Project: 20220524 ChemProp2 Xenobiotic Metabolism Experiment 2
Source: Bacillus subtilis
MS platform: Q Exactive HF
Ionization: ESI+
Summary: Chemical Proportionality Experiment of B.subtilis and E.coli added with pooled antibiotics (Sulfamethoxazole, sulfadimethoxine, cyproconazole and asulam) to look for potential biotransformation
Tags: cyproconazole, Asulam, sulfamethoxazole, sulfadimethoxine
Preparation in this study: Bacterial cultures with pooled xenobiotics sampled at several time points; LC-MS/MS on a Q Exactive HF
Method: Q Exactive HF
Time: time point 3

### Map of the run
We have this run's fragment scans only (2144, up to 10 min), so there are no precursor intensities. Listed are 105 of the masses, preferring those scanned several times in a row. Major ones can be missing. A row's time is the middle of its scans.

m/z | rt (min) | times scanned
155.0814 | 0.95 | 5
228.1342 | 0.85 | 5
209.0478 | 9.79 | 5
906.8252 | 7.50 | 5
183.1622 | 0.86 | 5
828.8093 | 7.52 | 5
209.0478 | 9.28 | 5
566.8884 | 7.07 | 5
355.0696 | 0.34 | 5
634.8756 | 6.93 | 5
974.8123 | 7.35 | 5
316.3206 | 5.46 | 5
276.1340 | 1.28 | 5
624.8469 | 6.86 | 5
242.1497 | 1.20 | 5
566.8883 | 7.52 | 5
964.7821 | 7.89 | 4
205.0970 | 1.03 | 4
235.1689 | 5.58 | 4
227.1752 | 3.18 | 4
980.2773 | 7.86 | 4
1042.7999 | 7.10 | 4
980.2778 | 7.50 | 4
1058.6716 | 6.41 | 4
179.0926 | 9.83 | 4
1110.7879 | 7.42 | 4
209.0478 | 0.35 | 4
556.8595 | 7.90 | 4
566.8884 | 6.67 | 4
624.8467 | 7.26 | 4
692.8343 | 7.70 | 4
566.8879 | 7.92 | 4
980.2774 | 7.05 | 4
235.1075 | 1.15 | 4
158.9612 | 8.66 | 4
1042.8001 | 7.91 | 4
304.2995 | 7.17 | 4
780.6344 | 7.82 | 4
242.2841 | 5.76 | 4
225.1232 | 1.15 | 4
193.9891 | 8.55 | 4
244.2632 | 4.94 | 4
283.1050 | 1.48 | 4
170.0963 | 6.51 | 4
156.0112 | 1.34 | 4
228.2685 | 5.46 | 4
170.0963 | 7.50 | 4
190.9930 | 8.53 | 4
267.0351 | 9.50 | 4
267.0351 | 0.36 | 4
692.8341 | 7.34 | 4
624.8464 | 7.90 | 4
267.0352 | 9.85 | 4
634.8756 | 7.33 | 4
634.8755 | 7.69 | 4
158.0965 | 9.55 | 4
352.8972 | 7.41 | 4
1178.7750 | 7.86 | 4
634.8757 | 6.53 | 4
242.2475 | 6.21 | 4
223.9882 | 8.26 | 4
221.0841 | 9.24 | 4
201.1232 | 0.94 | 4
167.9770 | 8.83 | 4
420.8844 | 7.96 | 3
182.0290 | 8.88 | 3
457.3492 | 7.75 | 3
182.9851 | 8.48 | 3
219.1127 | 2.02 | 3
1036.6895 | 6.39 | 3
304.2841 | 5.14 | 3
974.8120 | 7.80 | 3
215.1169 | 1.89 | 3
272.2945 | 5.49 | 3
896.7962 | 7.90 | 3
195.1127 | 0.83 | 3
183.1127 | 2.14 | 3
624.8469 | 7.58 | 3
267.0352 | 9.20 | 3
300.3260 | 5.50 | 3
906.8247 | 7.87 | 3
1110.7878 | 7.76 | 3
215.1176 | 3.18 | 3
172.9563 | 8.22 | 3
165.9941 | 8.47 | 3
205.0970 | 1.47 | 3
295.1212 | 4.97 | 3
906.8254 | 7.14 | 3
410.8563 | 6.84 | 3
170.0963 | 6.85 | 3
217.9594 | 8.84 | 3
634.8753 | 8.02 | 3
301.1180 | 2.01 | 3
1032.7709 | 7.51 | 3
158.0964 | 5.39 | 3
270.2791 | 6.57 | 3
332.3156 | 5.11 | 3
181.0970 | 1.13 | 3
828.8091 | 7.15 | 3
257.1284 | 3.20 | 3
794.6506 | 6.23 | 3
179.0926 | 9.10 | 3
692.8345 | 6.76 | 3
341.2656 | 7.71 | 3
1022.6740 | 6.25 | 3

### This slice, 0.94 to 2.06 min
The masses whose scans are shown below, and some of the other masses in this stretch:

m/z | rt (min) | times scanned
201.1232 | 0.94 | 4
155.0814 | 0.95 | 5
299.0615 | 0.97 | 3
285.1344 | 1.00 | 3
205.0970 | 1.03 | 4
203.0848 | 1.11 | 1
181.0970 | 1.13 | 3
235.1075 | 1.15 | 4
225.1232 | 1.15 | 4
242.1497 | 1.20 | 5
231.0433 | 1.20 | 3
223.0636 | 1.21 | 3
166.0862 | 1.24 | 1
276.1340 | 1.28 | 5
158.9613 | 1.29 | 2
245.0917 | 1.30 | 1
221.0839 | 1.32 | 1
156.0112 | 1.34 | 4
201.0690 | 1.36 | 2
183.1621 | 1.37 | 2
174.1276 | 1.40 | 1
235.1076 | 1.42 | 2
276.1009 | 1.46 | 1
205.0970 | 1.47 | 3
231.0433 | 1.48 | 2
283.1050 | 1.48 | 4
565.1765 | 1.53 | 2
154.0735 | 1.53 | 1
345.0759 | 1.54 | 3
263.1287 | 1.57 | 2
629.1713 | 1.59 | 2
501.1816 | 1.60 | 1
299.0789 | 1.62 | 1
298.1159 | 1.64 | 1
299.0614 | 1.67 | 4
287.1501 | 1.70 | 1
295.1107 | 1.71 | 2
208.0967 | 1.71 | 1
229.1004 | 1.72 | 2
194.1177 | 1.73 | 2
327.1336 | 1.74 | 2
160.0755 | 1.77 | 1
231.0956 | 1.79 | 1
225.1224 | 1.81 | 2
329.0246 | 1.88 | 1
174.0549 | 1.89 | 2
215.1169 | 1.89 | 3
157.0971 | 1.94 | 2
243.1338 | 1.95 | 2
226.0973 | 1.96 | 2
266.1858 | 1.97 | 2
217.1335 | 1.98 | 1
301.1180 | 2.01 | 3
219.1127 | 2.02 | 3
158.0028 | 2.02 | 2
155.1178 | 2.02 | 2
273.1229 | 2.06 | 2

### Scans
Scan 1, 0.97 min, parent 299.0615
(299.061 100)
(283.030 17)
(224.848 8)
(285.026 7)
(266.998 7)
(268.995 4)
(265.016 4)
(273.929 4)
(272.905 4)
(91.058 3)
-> Likely metal adduct ion.

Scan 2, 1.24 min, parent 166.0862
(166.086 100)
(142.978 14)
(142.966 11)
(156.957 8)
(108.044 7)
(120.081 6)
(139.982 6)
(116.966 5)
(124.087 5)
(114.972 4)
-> Composition C9H12NO2+; not identified further.

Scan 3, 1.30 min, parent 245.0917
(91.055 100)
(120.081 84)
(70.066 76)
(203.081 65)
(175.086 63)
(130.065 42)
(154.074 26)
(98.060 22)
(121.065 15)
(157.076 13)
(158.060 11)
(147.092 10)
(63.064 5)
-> Tentative composition C13H13N2O3+. May be an in-source fragment.
Peaks: 70.066 C4H8N+; 91.055 C7H7+; 98.060 C5H8NO+; 120.081 C8H10N+; 121.065 C8H9O+; 130.065 C9H8N+; 147.092 C9H11N2+; 154.074 C7H10N2O2+•; 157.076 C10H9N2+; 158.060 C10H8NO+; 175.086 C10H11N2O+; 203.081 C11H11N2O2+

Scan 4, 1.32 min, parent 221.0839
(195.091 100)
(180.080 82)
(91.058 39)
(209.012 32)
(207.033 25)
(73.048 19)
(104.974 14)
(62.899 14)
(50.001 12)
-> Likely metal adduct ion. This scan alone may not settle the call.

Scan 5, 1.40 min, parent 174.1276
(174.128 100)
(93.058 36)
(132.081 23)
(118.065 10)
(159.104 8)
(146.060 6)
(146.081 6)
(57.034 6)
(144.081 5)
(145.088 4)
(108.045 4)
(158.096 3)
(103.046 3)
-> [M+H]+ of C12H15N, probably 2,2,4-Trimethyl-1,2-dihydroquinoline, CC1=CC(C)(C)Nc2ccccc21.
Peaks: 93.058 C6H7N+•; 118.065 C8H8N+; 132.081 C9H10N+; 144.081 C10H10N+; 145.088 C10H11N+•; 158.096 C11H12N+; 159.104 C11H13N+•; 174.128 C12H16N+ precursor
Chance of each structure for C12H15N [M+H]+: 2,2,4-Trimethyl-1,2-dihydroquinoline, CC1=CC(C)(C)Nc2ccccc21 0.73; not listed 0.27

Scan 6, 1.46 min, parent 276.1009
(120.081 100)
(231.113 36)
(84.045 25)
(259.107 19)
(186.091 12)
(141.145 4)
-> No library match. No formula scored well. Small ions: 120.081 C8H10N+, 84.045 C4H6NO+.

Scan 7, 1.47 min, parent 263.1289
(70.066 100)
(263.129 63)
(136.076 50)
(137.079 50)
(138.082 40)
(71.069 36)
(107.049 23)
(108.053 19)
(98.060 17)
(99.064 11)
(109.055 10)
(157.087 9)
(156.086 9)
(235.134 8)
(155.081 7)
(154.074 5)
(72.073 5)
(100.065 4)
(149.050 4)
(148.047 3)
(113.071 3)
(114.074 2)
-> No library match. No formula scored well. Small ions: 107.049 C7H7O+, 98.060 C5H8NO+.

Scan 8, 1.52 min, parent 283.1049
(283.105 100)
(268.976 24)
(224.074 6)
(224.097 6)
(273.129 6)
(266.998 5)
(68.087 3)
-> Composition C14H16N2NaO3+; not identified further. Another ion of the same compound would help confirm this.

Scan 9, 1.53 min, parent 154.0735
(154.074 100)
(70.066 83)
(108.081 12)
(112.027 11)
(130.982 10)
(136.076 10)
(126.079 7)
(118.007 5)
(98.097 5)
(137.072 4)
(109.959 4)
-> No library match. No formula scored well. Losses from the precursor: C3H6 to 112.027. Small ions: 108.081 C7H10N+.

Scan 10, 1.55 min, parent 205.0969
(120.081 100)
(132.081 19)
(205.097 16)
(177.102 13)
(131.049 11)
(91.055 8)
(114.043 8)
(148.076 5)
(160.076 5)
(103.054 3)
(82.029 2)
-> [M+H]+ of C11H12N2O2; a weak lead is O=C1CNC(=O)C(Cc2ccccc2)N1 or something close to it. Likely class: Carboxylic acids and derivatives.
Peaks: 91.055 C7H7+; 120.081 C8H10N+; 131.049 C9H7O+; 132.081 C9H10N+; 148.076 C9H10NO+; 160.076 C10H10NO+; 177.102 C10H13N2O+; 205.097 C11H13N2O2+ precursor

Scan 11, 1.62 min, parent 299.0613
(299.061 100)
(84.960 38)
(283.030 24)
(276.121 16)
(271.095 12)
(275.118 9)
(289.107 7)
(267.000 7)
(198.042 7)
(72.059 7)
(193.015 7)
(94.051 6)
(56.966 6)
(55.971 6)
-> Likely metal adduct ion. This scan alone may not settle the call.

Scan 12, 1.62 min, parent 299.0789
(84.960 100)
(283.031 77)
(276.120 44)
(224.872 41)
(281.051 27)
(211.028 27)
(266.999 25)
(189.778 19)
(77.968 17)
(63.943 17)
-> Composition C14H16KN2O3+; not identified further. Another ion of the same compound would help confirm this.

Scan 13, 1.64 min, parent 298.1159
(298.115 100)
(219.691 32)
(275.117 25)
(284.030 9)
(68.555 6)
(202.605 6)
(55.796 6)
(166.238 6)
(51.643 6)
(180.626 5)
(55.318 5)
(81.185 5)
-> Composition C14H17N3NaO3+; not identified further. Another ion of the same compound would help confirm this.

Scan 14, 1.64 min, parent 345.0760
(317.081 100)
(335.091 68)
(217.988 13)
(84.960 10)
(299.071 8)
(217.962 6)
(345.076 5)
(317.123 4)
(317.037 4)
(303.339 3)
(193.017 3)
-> Tentative composition C21H13O5+.
Peaks: 299.071 C20H11O3+; 317.081 C20H13O4+; 345.076 C21H13O5+ precursor

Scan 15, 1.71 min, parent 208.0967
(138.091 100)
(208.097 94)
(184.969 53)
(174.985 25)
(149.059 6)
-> Ion C11H14NO3+, likely [M+H]+ of C11H13NO3; structure open. This scan alone may not settle the call.
Peaks: 138.091 C8H12NO+; 149.059 C9H9O2+; 208.097 C11H14NO3+ precursor

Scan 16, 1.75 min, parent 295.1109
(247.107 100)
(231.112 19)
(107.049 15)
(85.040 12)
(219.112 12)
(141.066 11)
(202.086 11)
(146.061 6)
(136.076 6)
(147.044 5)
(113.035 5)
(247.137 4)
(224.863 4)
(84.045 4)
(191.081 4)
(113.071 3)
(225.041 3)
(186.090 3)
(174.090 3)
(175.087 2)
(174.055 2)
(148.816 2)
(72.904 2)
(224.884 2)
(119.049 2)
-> Likely CSCCC1NC(=O)C(Cc2ccc(O)cc2)NC1=O or a close isomer (C14H18N2O3S, [M+H]+). Likely class: Carboxylic acids and derivatives.
Peaks: 85.040 C3H5N2O+; 107.049 C7H7O+; 113.035 C4H5N2O2+; 136.076 C8H10NO+; 141.066 C6H9N2O2+; 146.061 C9H8NO+; 147.044 C9H7O2+; 202.086 C12H12NO2+; 219.112 C12H15N2O2+; 231.112 C13H15N2O2+; 247.107 C13H15N2O3+

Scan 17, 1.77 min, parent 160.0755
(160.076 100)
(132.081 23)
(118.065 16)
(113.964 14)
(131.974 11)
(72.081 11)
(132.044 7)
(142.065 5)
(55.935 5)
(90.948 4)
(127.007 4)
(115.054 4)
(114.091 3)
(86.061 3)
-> Composition C10H10NO+; not identified further.

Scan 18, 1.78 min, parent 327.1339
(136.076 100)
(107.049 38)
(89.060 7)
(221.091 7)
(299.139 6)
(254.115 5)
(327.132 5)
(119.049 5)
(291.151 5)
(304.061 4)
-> Likely O=C1NC(Cc2ccc(O)cc2)C(=O)NC1Cc1ccc(O)cc1 or a close isomer (C18H18N2O4, [M+H]+). Likely class: Carboxylic acids and derivatives.
Peaks: 107.049 C7H7O+; 119.049 C8H7O+; 136.076 C8H10NO+; 299.139 C17H19N2O3+; 327.132 C18H19N2O4+ precursor

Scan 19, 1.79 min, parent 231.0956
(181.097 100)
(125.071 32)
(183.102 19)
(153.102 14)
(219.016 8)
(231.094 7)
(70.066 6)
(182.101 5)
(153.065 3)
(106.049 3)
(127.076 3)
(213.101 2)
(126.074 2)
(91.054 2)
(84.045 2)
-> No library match. No formula scored well. Small ions: 153.102 C8H13N2O+, 125.071 C6H9N2O+.

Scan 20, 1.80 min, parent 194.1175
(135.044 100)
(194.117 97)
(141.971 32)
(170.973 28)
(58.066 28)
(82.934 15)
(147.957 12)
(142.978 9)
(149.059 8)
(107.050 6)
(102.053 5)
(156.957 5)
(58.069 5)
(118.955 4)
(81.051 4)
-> Composition C11H16NO2+; not identified further. This scan alone may not settle the call.
Peaks: 58.066 C3H8N+; 107.050 C7H7O+; 135.044 C8H7O2+; 149.059 C9H9O2+; 194.117 C11H16NO2+ precursor

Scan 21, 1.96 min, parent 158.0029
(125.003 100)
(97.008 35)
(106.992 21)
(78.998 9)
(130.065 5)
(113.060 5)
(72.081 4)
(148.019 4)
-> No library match. No formula scored well.

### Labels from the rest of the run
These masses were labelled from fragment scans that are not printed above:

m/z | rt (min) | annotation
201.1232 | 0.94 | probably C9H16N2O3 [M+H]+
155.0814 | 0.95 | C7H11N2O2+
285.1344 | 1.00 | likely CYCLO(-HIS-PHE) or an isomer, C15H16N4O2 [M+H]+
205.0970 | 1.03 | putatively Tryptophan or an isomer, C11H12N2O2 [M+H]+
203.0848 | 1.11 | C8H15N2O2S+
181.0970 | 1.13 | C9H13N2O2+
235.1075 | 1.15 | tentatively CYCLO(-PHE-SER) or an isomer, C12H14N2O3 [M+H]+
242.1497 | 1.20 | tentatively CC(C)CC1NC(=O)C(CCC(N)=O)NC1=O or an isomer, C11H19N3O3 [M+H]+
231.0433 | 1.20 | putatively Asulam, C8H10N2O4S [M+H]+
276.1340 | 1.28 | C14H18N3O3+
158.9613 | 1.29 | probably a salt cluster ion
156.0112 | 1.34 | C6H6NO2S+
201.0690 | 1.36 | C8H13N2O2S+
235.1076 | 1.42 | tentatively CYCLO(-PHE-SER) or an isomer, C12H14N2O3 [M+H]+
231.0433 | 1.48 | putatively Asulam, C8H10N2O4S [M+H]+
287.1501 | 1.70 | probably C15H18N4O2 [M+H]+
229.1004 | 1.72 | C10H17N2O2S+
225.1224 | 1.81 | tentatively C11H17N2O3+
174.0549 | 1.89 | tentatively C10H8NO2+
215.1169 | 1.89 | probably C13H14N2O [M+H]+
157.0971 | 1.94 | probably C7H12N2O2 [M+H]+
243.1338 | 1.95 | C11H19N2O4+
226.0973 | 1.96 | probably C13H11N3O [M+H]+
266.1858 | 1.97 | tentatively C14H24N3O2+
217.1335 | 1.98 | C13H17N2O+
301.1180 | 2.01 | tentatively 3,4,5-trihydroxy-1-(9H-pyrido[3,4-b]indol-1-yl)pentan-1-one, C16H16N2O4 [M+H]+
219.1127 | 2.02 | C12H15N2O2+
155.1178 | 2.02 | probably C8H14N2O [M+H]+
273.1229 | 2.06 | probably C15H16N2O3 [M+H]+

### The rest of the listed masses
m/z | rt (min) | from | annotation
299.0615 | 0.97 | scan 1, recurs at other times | probably a metal adduct ion (perhaps background, or a peak's tail)
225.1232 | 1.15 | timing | probably [M+H-NH3]+ of the molecule that gives 242.1497 (tentatively CC(C)CC1NC(=O)C(CCC(N)=O)NC1=O or an isomer)
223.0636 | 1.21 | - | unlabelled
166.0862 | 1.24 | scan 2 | probably C9H12NO2+
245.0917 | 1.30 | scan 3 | tentatively C13H13N2O3+
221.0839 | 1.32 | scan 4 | probably a metal adduct ion
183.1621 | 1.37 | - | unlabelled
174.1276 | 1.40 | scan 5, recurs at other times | likely 2,2,4-Trimethyl-1,2-dihydroquinoline, C12H15N [M+H]+, usually a lab contaminant (perhaps background, or a peak's tail)
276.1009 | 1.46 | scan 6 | unlabelled
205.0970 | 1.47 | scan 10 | tentatively O=C1CNC(=O)C(Cc2ccccc2)N1 or an isomer, C11H12N2O2 [M+H]+
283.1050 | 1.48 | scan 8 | probably C14H16N2NaO3+
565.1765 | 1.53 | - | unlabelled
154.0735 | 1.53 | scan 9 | unlabelled
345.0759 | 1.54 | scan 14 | tentatively C21H13O5+
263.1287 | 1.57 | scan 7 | unlabelled
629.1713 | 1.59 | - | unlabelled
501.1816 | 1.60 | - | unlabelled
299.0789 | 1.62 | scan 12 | probably C14H16KN2O3+
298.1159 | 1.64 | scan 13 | probably C14H17N3NaO3+
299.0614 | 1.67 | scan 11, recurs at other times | probably a metal adduct ion (perhaps background, or a peak's tail)
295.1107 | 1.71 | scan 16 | likely CSCCC1NC(=O)C(Cc2ccc(O)cc2)NC1=O or an isomer, C14H18N2O3S [M+H]+
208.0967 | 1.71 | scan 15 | probably C11H13NO3 [M+H]+
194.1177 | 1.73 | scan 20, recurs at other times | probably C11H16NO2+ (perhaps background, or a peak's tail)
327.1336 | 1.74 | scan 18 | likely O=C1NC(Cc2ccc(O)cc2)C(=O)NC1Cc1ccc(O)cc1 or an isomer, C18H18N2O4 [M+H]+
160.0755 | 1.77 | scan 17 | probably C10H10NO+
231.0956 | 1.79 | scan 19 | unlabelled
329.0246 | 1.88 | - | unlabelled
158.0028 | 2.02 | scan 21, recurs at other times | unlabelled (perhaps background, or a peak's tail)

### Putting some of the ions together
- At 1.20 min, 2 masses probably come from one molecule, tentatively CC(C)CC1NC(=O)C(CCC(N)=O)NC1=O or an isomer (C11H19N3O3): 242.1497 [M+H]+ and 225.1232 [M+H-NH3]+.